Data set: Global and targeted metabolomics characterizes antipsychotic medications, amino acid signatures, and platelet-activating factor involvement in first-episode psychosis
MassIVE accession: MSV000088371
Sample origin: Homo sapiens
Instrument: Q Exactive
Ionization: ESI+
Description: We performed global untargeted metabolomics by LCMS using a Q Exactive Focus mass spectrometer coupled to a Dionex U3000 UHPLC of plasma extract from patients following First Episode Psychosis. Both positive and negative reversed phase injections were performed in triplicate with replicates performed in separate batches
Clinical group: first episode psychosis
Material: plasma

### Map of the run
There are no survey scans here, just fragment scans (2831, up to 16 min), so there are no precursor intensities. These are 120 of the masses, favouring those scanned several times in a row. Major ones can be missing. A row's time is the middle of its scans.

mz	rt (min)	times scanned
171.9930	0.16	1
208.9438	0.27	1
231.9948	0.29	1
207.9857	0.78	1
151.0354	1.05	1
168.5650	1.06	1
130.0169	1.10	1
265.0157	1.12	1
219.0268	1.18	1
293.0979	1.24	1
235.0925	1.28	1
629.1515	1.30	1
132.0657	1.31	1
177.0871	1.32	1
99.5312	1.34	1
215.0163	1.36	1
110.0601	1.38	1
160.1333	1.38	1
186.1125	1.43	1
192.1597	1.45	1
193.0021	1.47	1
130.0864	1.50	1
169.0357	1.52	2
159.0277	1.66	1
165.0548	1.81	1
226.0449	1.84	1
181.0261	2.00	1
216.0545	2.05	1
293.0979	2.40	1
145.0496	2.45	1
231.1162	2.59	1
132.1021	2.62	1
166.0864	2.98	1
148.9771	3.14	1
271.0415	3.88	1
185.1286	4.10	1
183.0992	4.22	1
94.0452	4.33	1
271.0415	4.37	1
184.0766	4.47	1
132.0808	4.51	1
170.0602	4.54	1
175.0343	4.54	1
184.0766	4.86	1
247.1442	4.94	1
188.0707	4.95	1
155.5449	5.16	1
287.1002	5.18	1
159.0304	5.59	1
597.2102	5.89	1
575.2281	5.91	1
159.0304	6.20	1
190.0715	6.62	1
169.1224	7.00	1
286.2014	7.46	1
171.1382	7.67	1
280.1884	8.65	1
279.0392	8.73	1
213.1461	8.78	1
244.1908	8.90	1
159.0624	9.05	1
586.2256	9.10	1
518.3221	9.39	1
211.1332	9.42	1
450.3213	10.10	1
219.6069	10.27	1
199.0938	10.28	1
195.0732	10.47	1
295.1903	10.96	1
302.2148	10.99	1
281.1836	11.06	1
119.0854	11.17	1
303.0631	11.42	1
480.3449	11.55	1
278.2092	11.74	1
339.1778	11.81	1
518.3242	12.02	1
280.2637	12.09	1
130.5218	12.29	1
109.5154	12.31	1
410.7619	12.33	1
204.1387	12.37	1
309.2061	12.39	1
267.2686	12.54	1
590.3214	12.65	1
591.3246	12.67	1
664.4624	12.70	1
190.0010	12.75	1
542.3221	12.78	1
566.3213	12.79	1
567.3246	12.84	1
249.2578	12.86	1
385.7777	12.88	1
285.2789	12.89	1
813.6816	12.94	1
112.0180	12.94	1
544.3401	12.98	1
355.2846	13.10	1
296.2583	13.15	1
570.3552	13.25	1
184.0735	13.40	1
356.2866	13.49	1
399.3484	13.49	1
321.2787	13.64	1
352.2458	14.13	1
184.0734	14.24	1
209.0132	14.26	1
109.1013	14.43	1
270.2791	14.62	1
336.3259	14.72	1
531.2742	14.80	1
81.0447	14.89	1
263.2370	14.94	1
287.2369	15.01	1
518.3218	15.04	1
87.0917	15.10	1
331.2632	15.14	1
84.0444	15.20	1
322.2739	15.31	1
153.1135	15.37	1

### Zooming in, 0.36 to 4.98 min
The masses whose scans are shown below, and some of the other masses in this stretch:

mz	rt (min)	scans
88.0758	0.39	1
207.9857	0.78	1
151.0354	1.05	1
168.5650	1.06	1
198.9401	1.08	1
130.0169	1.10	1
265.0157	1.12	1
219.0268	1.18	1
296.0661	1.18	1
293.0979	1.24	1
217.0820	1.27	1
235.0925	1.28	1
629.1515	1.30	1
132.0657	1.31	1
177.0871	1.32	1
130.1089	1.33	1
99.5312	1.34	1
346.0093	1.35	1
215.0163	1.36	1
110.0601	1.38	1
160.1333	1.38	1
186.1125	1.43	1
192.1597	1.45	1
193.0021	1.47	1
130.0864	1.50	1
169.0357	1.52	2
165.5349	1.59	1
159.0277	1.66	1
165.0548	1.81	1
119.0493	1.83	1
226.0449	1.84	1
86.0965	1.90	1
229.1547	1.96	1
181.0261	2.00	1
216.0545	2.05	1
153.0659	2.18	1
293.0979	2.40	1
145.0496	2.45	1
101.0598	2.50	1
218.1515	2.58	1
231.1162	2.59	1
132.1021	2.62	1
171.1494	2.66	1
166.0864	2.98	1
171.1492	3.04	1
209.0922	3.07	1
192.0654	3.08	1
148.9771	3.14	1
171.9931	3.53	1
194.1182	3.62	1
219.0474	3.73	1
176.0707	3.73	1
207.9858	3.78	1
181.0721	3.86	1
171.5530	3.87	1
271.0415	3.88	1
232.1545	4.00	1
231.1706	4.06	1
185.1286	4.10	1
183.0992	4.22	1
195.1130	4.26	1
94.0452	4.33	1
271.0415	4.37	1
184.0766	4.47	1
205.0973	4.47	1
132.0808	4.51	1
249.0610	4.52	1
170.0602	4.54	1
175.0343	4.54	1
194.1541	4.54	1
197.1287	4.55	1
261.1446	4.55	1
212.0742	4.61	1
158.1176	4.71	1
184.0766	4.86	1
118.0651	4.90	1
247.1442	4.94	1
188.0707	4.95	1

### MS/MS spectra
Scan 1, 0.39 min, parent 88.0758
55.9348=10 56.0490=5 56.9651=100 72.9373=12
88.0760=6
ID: Ion formula probably C4H10NO+. Much of the strong signal is not assigned to this ion.

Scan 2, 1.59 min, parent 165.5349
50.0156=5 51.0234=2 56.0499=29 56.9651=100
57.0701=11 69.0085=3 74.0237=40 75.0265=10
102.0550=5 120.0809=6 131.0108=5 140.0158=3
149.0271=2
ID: Unassigned.

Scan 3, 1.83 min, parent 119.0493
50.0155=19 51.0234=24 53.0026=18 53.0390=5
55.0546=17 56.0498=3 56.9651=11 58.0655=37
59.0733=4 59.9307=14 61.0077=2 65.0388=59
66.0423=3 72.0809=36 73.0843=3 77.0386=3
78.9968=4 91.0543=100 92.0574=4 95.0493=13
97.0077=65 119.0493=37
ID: Composition C8H7O+; not identified further. May be an in-source fragment.
Peak assignments: 119.0493: precursor | 91.0543: C7H7+ (CO lost) | 65.0388: C5H5+ (C3H2O lost) | 53.0390: C4H5+ (C4H2O lost) | 53.0026: C3HO+ (C5H6 lost) | 51.0234: C4H3+ (C4H4O lost) | 50.0155: C4H2+•

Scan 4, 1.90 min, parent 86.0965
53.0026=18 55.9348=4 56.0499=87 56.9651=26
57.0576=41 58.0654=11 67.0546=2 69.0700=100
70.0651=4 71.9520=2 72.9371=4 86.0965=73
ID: Composition C5H12N+; not identified further.
Peak assignments: 86.0965: precursor | 70.0651: C4H8N+ (CH4 lost) | 69.0700: C5H9+ (NH3 lost) | 58.0654: C3H8N+ (C2H4 lost) | 56.0499: C3H6N+ (C2H6 lost)

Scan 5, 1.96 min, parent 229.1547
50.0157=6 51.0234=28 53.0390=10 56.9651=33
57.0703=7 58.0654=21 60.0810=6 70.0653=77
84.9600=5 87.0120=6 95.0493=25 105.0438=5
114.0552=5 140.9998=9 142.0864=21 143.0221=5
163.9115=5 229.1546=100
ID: Composition C11H21N2O3+; not identified further. Likely class: Carboxylic acids and derivatives.
Peak assignments: 229.1546: precursor | 142.0864: C7H12NO2+ (C4H9NO lost) | 114.0552: C5H8NO2+ | 95.0493: C6H7O+ | 70.0653: C4H8N+ | 60.0810: C3H10N+ | 58.0654: C3H8N+ | 57.0703: C4H9+ | 53.0390: C4H5+ | 51.0234: C4H3+

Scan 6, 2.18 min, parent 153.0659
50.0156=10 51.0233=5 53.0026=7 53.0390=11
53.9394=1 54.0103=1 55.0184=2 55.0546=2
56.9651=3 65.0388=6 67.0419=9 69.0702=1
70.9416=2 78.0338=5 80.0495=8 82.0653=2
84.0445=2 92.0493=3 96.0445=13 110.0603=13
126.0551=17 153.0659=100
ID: C7H8N2O2, seen as [M+H]+; assigned to N1-Methyl-2-pyridone-5-carboxamide, Cn1cc(C(N)=O)ccc1=O. Likely class: Pyridines and derivatives.
Peak assignments: 153.0659: precursor | 126.0551: C6H8NO2+ (HCN lost) | 110.0603: C6H8NO+ (HNCO lost) | 96.0445: C5H6NO+ (C2H3NO lost) | 92.0493: C6H6N+ (CH3NO2 lost) | 84.0445: C4H6NO+ (C3H3NO lost) | 82.0653: C5H8N+ (C2HNO2 lost) | 80.0495: C5H6N+ (C2H3NO2 lost) | 78.0338: C5H4N+ (C2H5NO2 lost) | 69.0702: C5H9+ (C2N2O2 lost) | 65.0388: C5H5+ (C2H4N2O2 lost) | 55.0546: C4H7+ (C3H2N2O2 lost) | 55.0184: C3H3O+ (C4H6N2O lost) | 53.0390: C4H5+ | 53.0026: C3HO+ | 51.0233: C4H3+ | 50.0156: C4H2+•
Possible structures for C7H8N2O2 [M+H]+ (probability): N1-Methyl-2-pyridone-5-carboxamide, Cn1cc(C(N)=O)ccc1=O (0.92) | not listed (0.08)

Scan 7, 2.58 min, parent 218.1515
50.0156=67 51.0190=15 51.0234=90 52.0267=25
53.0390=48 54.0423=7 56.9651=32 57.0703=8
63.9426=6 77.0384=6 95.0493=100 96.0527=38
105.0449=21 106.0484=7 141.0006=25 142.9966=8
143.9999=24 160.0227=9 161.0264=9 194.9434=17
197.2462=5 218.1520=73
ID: Composition C12H21NNaO+; not identified further. Another ion of the same compound would help confirm this.
Peak assignments: 218.1520: precursor | 95.0493: C6H7O+ | 77.0384: C6H5+ | 57.0703: C4H9+ | 53.0390: C4H5+ | 51.0234: C4H3+ | 50.0156: C4H2+•

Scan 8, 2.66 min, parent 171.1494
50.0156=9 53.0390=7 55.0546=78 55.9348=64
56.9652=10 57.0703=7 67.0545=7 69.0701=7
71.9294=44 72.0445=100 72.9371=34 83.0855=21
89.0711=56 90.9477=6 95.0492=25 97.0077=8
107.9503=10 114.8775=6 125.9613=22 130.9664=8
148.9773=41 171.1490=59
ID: Likely formula C9H18N2O ([M+H]+, ion C9H19N2O+).
Peak assignments: 171.1490: precursor | 89.0711: C3H9N2O+ (C6H10 lost) | 83.0855: C6H11+ (C3H8N2O lost) | 72.0445: C3H6NO+ (C6H13N lost) | 69.0701: C5H9+ | 67.0545: C5H7+ | 57.0703: C4H9+ | 55.0546: C4H7+ | 53.0390: C4H5+
Possible structures for C9H18N2O [M+H]+ (probability): 3-Cyclohexyl-1,1-dimethylurea, CN(C)C(=O)NC1CCCCC1 (0.30) | N,N,4,4,6-pentamethyl-5,6-dihydro-1,3-oxazin-2-amine, CC1CC(C)(C)N=C(N(C)C)O1 (0.03) | not listed (0.67)

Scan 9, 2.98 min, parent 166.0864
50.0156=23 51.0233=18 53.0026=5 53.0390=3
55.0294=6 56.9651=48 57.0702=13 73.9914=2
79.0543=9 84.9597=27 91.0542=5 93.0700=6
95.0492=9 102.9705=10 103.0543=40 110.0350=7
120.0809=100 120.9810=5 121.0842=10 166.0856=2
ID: C9H11NO2, seen as [M+H]+; assigned to Phenylalanine, NC(Cc1ccccc1)C(=O)O.
Peak assignments: 166.0856: precursor | 120.0809: C8H10N+ phenylalanine immonium | 103.0543: C8H7+ (CH5NO2 lost) | 95.0492: C6H7O+ (C3H5NO lost) | 93.0700: C7H9+ (C2H3NO2 lost) | 91.0542: C7H7+ benzyl/tropylium | 79.0543: C6H7+ (C3H5NO2 lost) | 57.0702: C4H9+ | 53.0026: C3HO+ | 51.0233: C4H3+ | 50.0156: C4H2+•
Possible structures for C9H11NO2 [M+H]+ (probability): Phenylalanine, NC(Cc1ccccc1)C(=O)O (0.92) | not listed (0.08)

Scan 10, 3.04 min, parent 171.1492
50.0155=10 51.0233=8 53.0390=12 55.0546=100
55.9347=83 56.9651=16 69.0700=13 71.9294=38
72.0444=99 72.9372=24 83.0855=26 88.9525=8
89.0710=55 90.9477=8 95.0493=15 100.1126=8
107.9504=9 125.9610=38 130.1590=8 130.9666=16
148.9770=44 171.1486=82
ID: Likely formula C9H18N2O ([M+H]+, ion C9H19N2O+).
Peak assignments: 171.1486: precursor | 100.1126: C6H14N+ (C3H5NO lost) | 89.0710: C3H9N2O+ (C6H10 lost) | 83.0855: C6H11+ (C3H8N2O lost) | 72.0444: C3H6NO+ (C6H13N lost) | 69.0700: C5H9+ | 55.0546: C4H7+ | 53.0390: C4H5+ | 51.0233: C4H3+
Possible structures for C9H18N2O [M+H]+ (probability): 3-Cyclohexyl-1,1-dimethylurea, CN(C)C(=O)NC1CCCCC1 (0.30) | N,N,4,4,6-pentamethyl-5,6-dihydro-1,3-oxazin-2-amine, CC1CC(C)(C)N=C(N(C)C)O1 (0.03) | not listed (0.67)

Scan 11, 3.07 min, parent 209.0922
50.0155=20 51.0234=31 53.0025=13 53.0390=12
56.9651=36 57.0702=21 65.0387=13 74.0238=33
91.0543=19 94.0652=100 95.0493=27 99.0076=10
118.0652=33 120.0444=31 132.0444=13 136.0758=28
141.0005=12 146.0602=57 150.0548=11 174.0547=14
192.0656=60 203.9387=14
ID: Level 3: C10H12N2O3 | [M+H]+ | Kynurenine or isomer | Nc1ccccc1C(=O)CC(N)C(=O)O. (Organooxygen compounds).
Peak assignments: 192.0656: C10H10NO3+ (NH3 lost) | 174.0547: C10H8NO2+ (H2O + NH3 lost) | 150.0548: C8H8NO2+ (C2H5NO lost) | 146.0602: C9H8NO+ (CH5NO2 lost) | 136.0758: C8H10NO+ (C2H3NO2 lost) | 132.0444: C8H6NO+ (C2H7NO2 lost) | 120.0444: C7H6NO+ (C3H7NO2 lost) | 118.0652: C8H8N+ (C2H5NO3 lost) | 99.0076: C4H3O3+ | 95.0493: C6H7O+ | 94.0652: C6H8N+ | 91.0543: C7H7+ | 74.0238: C2H4NO2+ | 65.0387: C5H5+ | 53.0390: C4H5+ | 53.0025: C3HO+ | 51.0234: C4H3+ | 50.0155: C4H2+•

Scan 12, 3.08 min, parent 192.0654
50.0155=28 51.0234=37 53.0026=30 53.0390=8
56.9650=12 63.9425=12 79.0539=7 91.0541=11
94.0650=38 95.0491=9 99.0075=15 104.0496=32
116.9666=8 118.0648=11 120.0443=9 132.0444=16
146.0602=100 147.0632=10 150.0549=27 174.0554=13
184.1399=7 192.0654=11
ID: Comes out with scan 11, and the two masses fit one molecule, C10H12N2O3, as [M+H]+ there and [M+H-NH3]+ here. The ion is then C10H10NO3+.
Peak assignments: 192.0654: precursor | 174.0554: C10H8NO2+ (H2O lost) | 150.0549: C8H8NO2+ (C2H2O lost) | 146.0602: C9H8NO+ (CH2O2 lost) | 132.0444: C8H6NO+ (C2H4O2 lost) | 120.0443: C7H6NO+ (C3H4O2 lost) | 118.0648: C8H8N+ (C2H2O3 lost) | 104.0496: C7H6N+ (C3H4O3 lost) | 99.0075: C4H3O3+ (C6H7N lost) | 95.0491: C6H7O+ (C4H3NO2 lost) | 94.0650: C6H8N+ (C4H2O3 lost) | 91.0541: C7H7+ | 79.0539: C6H7+ | 53.0390: C4H5+ | 53.0026: C3HO+ | 51.0234: C4H3+ | 50.0155: C4H2+•

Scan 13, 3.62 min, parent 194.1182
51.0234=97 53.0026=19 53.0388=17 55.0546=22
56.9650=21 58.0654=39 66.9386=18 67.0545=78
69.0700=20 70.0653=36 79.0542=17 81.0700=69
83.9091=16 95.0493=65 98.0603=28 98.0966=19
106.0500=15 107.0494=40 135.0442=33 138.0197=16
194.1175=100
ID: Composition C11H16NO2+; not identified further.
Peak assignments: 194.1175: precursor | 135.0442: C8H7O2+ (C3H9N lost) | 107.0494: C7H7O+ (C4H9NO lost) | 98.0966: C6H12N+ (C5H4O2 lost) | 98.0603: C5H8NO+ (C6H8O lost) | 95.0493: C6H7O+ (C5H9NO lost) | 81.0700: C6H9+ | 79.0542: C6H7+ | 70.0653: C4H8N+ | 69.0700: C5H9+ | 67.0545: C5H7+ | 58.0654: C3H8N+ | 55.0546: C4H7+ | 53.0388: C4H5+ | 53.0026: C3HO+ | 51.0234: C4H3+

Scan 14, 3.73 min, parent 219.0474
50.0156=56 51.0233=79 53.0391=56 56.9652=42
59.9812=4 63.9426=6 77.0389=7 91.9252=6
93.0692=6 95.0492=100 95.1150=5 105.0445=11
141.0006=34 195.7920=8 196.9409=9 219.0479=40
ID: Composition C12H11O2S+; not identified further. Likely class: Benzene and substituted derivatives.
Peak assignments: 219.0479: precursor | 141.0006: C6H5O2S+ (C6H6 lost) | 95.0492: C6H7O+ | 77.0389: C6H5+ | 53.0391: C4H5+ | 51.0233: C4H3+ | 50.0156: C4H2+•

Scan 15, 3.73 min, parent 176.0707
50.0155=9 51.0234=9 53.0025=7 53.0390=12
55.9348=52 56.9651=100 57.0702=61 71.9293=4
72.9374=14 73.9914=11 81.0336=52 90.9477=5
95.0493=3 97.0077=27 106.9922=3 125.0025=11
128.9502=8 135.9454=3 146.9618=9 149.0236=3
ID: Low-mass fragments fit 81.0336 C5H5O+, 53.0390 C4H5+, 51.0234 C4H3+.

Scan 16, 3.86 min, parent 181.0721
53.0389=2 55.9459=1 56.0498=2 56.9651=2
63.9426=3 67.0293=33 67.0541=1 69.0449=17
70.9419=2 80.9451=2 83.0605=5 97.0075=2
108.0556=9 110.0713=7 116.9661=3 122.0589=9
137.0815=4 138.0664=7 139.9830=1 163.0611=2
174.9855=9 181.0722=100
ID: Formula C7H8N4O2, ion [M+H]+. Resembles Theobromine (Cn1cnc2c1c(=O)[nH]c(=O)n2C) but not peak for peak; possibly an isomer. Compound class: Organoheterocyclic compounds > Imidazopyrimidines.
Peak assignments: 181.0722: precursor | 163.0611: C7H7N4O+ (H2O lost) | 138.0664: C6H8N3O+ (HNCO lost) | 122.0589: C5H6N4+• | 110.0713: C5H8N3+ (C2HNO2 lost) | 108.0556: C5H6N3+ (C2H3NO2 lost) | 83.0605: C4H7N2+ (C3H2N2O2 lost) | 69.0449: C3H5N2+ | 67.0293: C3H3N2+

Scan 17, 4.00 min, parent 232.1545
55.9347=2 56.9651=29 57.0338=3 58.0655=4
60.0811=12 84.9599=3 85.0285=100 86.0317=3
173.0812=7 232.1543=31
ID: [M+H]+ of CAR 4:0, C11H21NO4 (rule-based lipid annotation).
Peak assignments: 232.1543: precursor | 173.0812: C8H13O4+ (C3H9N lost) | 85.0285: C4H5O2+ | 60.0811: C3H10N+

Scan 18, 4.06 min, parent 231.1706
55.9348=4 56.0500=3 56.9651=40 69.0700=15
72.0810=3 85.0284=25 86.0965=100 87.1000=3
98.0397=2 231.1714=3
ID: Likely formula C11H22N2O3 ([M+H]+, ion C11H23N2O3+). Likely class: Carboxylic acids and derivatives.
Peak assignments: 231.1714: precursor | 86.0965: C5H12N+ | 85.0284: C4H5O2+ | 69.0700: C5H9+

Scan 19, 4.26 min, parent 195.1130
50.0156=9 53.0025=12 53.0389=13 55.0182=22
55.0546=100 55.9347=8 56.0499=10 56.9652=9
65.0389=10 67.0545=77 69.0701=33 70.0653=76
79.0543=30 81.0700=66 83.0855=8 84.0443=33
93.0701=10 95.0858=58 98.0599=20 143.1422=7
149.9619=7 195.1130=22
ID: Composition C10H15N2O2+; not identified further.
Peak assignments: 195.1130: precursor | 98.0599: C5H8NO+ (C5H7NO lost) | 95.0858: C7H11+ | 93.0701: C7H9+ | 84.0443: C4H6NO+ | 83.0855: C6H11+ | 81.0700: C6H9+ | 79.0543: C6H7+ | 70.0653: C4H8N+ | 69.0701: C5H9+ | 67.0545: C5H7+ | 65.0389: C5H5+ | 56.0499: C3H6N+ | 55.0546: C4H7+ | 55.0182: C3H3O+ | 53.0389: C4H5+ | 53.0025: C3HO+
Possible structures for C10H14N2O2 [M+H]+ (probability): 1,8-diisocyanatooct-1-ene, O=C=NC=CCCCCCCN=C=O (0.07) | 1,3-bis(isocyanatomethyl)cyclohexane, O=C=NCC1CCCC(CN=C=O)C1 (0.05) | not listed (0.88)

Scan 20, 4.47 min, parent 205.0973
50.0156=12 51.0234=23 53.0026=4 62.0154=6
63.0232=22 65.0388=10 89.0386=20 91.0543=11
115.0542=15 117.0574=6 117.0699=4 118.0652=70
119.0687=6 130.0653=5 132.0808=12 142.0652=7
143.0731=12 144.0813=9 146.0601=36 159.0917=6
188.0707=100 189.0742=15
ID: C11H12N2O2, [M+H]+: Tryptophan or an isomer (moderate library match). NC(Cc1c[nH]c2ccccc12)C(=O)O. (Organoheterocyclic compounds > Indoles and derivatives).
Peak assignments: 188.0707: C11H10NO2+ (NH3 lost) | 159.0917: C10H11N2+ (CH2O2 lost) | 146.0601: C9H8NO+ (C2H5NO lost) | 144.0813: C10H10N+ (CH3NO2 lost) | 143.0731: C10H9N+• | 142.0652: C10H8N+ (CH5NO2 lost) | 132.0808: C9H10N+ (C2H3NO2 lost) | 130.0653: C9H8N+ (C2H5NO2 lost) | 118.0652: C8H8N+ (C3H5NO2 lost) | 115.0542: C9H7+ (C2H6N2O2 lost) | 91.0543: C7H7+

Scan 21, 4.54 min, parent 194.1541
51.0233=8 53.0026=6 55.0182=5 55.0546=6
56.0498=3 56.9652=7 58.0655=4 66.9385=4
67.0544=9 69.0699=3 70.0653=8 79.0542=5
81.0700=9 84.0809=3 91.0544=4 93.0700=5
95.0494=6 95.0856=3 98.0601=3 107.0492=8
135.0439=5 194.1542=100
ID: Composition C12H20NO+; not identified further.
Peak assignments: 194.1542: precursor | 107.0492: C7H7O+ (C5H13N lost) | 98.0601: C5H8NO+ (C7H12 lost) | 95.0856: C7H11+ (C5H9NO lost) | 95.0494: C6H7O+ (C6H13N lost) | 93.0700: C7H9+ | 91.0544: C7H7+ | 84.0809: C5H10N+ | 81.0700: C6H9+ | 79.0542: C6H7+ | 70.0653: C4H8N+ | 69.0699: C5H9+ | 67.0544: C5H7+ | 58.0655: C3H8N+ | 56.0498: C3H6N+ | 55.0546: C4H7+ | 55.0182: C3H3O+ | 53.0026: C3HO+ | 51.0233: C4H3+
Possible structures for C12H19NO [M+H]+ (probability): 1-azatricyclo[7.3.1.05,13]tridecan-2-one, O=C1CCC2CCCC3CCCN1C32 (0.18) | not listed (0.82)

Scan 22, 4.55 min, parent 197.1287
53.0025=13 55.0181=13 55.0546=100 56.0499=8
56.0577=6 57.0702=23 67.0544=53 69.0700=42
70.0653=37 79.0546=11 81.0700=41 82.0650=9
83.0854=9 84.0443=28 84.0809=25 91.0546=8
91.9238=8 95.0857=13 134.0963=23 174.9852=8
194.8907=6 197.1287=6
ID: Composition C10H17N2O2+; not identified further.
Peak assignments: 197.1287: precursor | 134.0963: C9H12N+ (CH5NO2 lost) | 95.0857: C7H11+ | 91.0546: C7H7+ | 84.0809: C5H10N+ | 84.0443: C4H6NO+ | 83.0854: C6H11+ | 82.0650: C5H8N+ | 81.0700: C6H9+ | 79.0546: C6H7+ | 70.0653: C4H8N+ | 69.0700: C5H9+ | 67.0544: C5H7+ | 57.0702: C4H9+ | 56.0499: C3H6N+ | 55.0546: C4H7+ | 55.0181: C3H3O+ | 53.0025: C3HO+

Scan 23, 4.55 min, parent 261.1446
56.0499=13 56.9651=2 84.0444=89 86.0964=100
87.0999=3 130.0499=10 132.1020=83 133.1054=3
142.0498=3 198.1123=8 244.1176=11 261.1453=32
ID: C11H20N2O5, seen as [M+H]+. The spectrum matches gamma-Glutamylleucine, CC(C)CC(N=C(O)CCC(N)C(=O)O)C(=O)O (MSI level 2). Regioisomers cannot be ruled out by MS2. Compound class: Organic acids and derivatives / Carboxylic acids and derivatives.
Peak assignments: 261.1453: precursor | 244.1176: C11H18NO5+ (NH3 lost) | 198.1123: C10H16NO3+ (CH5NO2 lost) | 142.0498: C6H8NO3+ | 132.1020: C6H14NO2+ | 130.0499: C5H8NO3+ | 86.0964: C5H12N+ | 84.0444: C4H6NO+ | 56.0499: C3H6N+

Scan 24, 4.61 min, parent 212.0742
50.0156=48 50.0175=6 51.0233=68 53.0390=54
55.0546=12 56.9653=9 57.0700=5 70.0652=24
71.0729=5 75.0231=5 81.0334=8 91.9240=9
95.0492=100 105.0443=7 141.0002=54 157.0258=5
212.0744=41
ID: Ion formula probably C10H14NO2S+.
Peak assignments: 212.0744: precursor | 141.0002: C6H5O2S+ (C4H9N lost) | 95.0492: C6H7O+ | 81.0334: C5H5O+ | 70.0652: C4H8N+ | 57.0700: C4H9+ | 55.0546: C4H7+ | 53.0390: C4H5+ | 51.0233: C4H3+ | 50.0156: C4H2+•
Possible structures for C10H13NO2S [M+H]+ (probability): 1-(benzenesulfonyl)pyrrolidine, O=S(=O)(c1ccccc1)N1CCCC1 (0.44) | not listed (0.56)

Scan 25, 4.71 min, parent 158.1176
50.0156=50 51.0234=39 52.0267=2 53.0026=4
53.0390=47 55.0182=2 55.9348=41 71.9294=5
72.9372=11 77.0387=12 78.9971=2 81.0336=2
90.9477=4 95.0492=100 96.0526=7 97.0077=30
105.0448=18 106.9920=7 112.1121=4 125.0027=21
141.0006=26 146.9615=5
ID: Composition C8H16NO2+; not identified further.
Peak assignments: 95.0492: C6H7O+ | 77.0387: C6H5+ | 53.0390: C4H5+ | 53.0026: C3HO+ | 51.0234: C4H3+ | 50.0156: C4H2+•

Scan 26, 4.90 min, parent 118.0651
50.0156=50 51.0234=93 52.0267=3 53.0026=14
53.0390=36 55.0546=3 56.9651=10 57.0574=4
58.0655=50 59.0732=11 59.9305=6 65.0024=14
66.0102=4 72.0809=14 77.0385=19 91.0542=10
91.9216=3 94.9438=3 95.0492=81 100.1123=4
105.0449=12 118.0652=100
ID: Composition C8H8N+; not identified further.
Peak assignments: 118.0652: precursor | 91.0542: C7H7+ (HCN lost) | 77.0385: C6H5+ (C2H3N lost) | 53.0390: C4H5+ (C4H3N lost) | 51.0234: C4H3+ (C4H5N lost) | 50.0156: C4H2+•

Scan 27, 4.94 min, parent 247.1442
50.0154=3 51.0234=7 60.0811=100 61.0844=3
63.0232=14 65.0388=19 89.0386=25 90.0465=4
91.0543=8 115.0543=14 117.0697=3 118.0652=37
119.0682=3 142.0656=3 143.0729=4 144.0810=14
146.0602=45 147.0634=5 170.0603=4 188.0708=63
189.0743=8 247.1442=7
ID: Hypaphorine, C14H19N2O2, [M]+, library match (level 2). SMILES C[N+](C)(C)C(Cc1c[nH]c2ccccc12)C(=O)O. Class: Carboxylic acids and derivatives.
Peak assignments: 247.1442: precursor | 188.0708: C11H10NO2+ (C3H9N lost) | 170.0603: C11H8NO+ | 146.0602: C9H8NO+ | 144.0810: C10H10N+ | 142.0656: C10H8N+ | 118.0652: C8H8N+ | 117.0697: C9H9+ | 115.0543: C9H7+ | 91.0543: C7H7+ | 89.0386: C7H5+ | 65.0388: C5H5+ | 63.0232: C5H3+ | 60.0811: C3H10N+ protonated trimethylamine

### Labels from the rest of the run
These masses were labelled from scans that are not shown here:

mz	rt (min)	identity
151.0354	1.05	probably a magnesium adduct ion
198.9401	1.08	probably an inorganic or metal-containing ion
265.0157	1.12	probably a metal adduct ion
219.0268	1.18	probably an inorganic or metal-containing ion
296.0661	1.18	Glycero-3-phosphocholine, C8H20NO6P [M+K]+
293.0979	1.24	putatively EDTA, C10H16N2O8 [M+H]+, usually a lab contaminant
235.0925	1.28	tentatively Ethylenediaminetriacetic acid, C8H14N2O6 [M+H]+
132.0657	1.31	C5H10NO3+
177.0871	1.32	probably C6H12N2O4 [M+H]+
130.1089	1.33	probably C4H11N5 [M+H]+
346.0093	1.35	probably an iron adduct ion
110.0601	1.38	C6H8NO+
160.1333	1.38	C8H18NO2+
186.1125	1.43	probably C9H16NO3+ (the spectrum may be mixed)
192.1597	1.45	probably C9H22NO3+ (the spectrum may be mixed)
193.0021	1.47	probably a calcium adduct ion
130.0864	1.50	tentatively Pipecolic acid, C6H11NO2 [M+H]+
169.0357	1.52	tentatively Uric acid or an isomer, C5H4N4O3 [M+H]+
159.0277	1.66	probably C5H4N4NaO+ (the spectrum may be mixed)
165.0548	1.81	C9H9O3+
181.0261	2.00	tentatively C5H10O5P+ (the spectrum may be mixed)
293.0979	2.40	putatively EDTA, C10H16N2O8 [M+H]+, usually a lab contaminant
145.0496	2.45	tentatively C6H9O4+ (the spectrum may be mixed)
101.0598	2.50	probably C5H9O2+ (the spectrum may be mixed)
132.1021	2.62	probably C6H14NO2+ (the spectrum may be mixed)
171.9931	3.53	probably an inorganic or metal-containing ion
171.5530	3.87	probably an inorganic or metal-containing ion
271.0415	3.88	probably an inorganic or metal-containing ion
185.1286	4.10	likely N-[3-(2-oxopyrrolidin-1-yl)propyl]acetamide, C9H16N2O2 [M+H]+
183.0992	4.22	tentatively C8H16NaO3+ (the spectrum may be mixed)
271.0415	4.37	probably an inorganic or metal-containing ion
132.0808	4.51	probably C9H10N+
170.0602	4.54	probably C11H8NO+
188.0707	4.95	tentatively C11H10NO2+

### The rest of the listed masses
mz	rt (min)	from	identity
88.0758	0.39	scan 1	tentatively C4H10NO+ (the spectrum may be mixed)
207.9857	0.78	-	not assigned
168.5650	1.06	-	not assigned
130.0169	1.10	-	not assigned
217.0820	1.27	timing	probably [M+H-H2O]+ of the molecule that gives 235.0925 (tentatively Ethylenediaminetriacetic acid)
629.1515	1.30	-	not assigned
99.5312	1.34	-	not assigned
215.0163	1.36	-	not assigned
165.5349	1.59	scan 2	not assigned
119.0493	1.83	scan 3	C8H7O+
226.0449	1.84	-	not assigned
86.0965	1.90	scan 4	C5H12N+
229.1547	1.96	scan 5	C11H21N2O3+
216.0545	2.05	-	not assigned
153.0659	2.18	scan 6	N1-Methyl-2-pyridone-5-carboxamide, C7H8N2O2 [M+H]+
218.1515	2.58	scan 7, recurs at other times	probably C12H21NNaO+ (perhaps background, or a peak's tail)
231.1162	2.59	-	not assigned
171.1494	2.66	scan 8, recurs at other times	probably C9H18N2O [M+H]+ (perhaps background, or a peak's tail)
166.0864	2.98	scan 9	Phenylalanine, C9H11NO2 [M+H]+
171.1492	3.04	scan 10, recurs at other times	probably C9H18N2O [M+H]+ (perhaps background, or a peak's tail)
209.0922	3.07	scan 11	tentatively Kynurenine or an isomer, C10H12N2O3 [M+H]+
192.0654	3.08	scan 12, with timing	probably [M+H-NH3]+ of the molecule that gives 209.0922 (tentatively Kynurenine or an isomer)
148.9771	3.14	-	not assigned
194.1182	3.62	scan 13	C11H16NO2+
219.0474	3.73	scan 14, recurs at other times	C12H11O2S+ (perhaps background, or a peak's tail)
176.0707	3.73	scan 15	not assigned
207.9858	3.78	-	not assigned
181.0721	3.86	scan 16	tentatively Theobromine or an isomer, C7H8N4O2 [M+H]+
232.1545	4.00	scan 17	CAR 4:0, C11H21NO4 [M+H]+
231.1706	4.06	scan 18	probably C11H22N2O3 [M+H]+
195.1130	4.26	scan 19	C10H15N2O2+
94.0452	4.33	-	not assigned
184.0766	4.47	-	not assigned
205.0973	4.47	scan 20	tentatively Tryptophan or an isomer, C11H12N2O2 [M+H]+
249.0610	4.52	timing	probably [M+2Na-H]+ of the molecule that gives 205.0973 (tentatively Tryptophan or an isomer)
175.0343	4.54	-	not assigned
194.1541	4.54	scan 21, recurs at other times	C12H20NO+ (perhaps background, or a peak's tail)
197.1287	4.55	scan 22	C10H17N2O2+
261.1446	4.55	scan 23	putatively gamma-Glutamylleucine or an isomer, C11H20N2O5 [M+H]+
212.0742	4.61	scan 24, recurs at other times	tentatively C10H14NO2S+ (perhaps background, or a peak's tail)
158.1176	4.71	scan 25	C8H16NO2+
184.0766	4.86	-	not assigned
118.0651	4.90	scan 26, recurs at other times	C8H8N+ (perhaps background, or a peak's tail)
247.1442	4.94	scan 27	putatively Hypaphorine, C14H19N2O2 [M]+

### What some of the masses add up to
- At 1.28 min, 2 masses probably come from one molecule, tentatively Ethylenediaminetriacetic acid (C8H14N2O6): 235.0925 [M+H]+ and 217.0820 [M+H-H2O]+.
- At 3.07 min, 2 masses probably come from one molecule, tentatively Kynurenine or an isomer (C10H12N2O3): 209.0922 [M+H]+ and 192.0654 [M+H-NH3]+.
- At 4.47 min, 2 masses probably come from one molecule, tentatively Tryptophan or an isomer (C11H12N2O2): 205.0973 [M+H]+ and 249.0610 [M+2Na-H]+.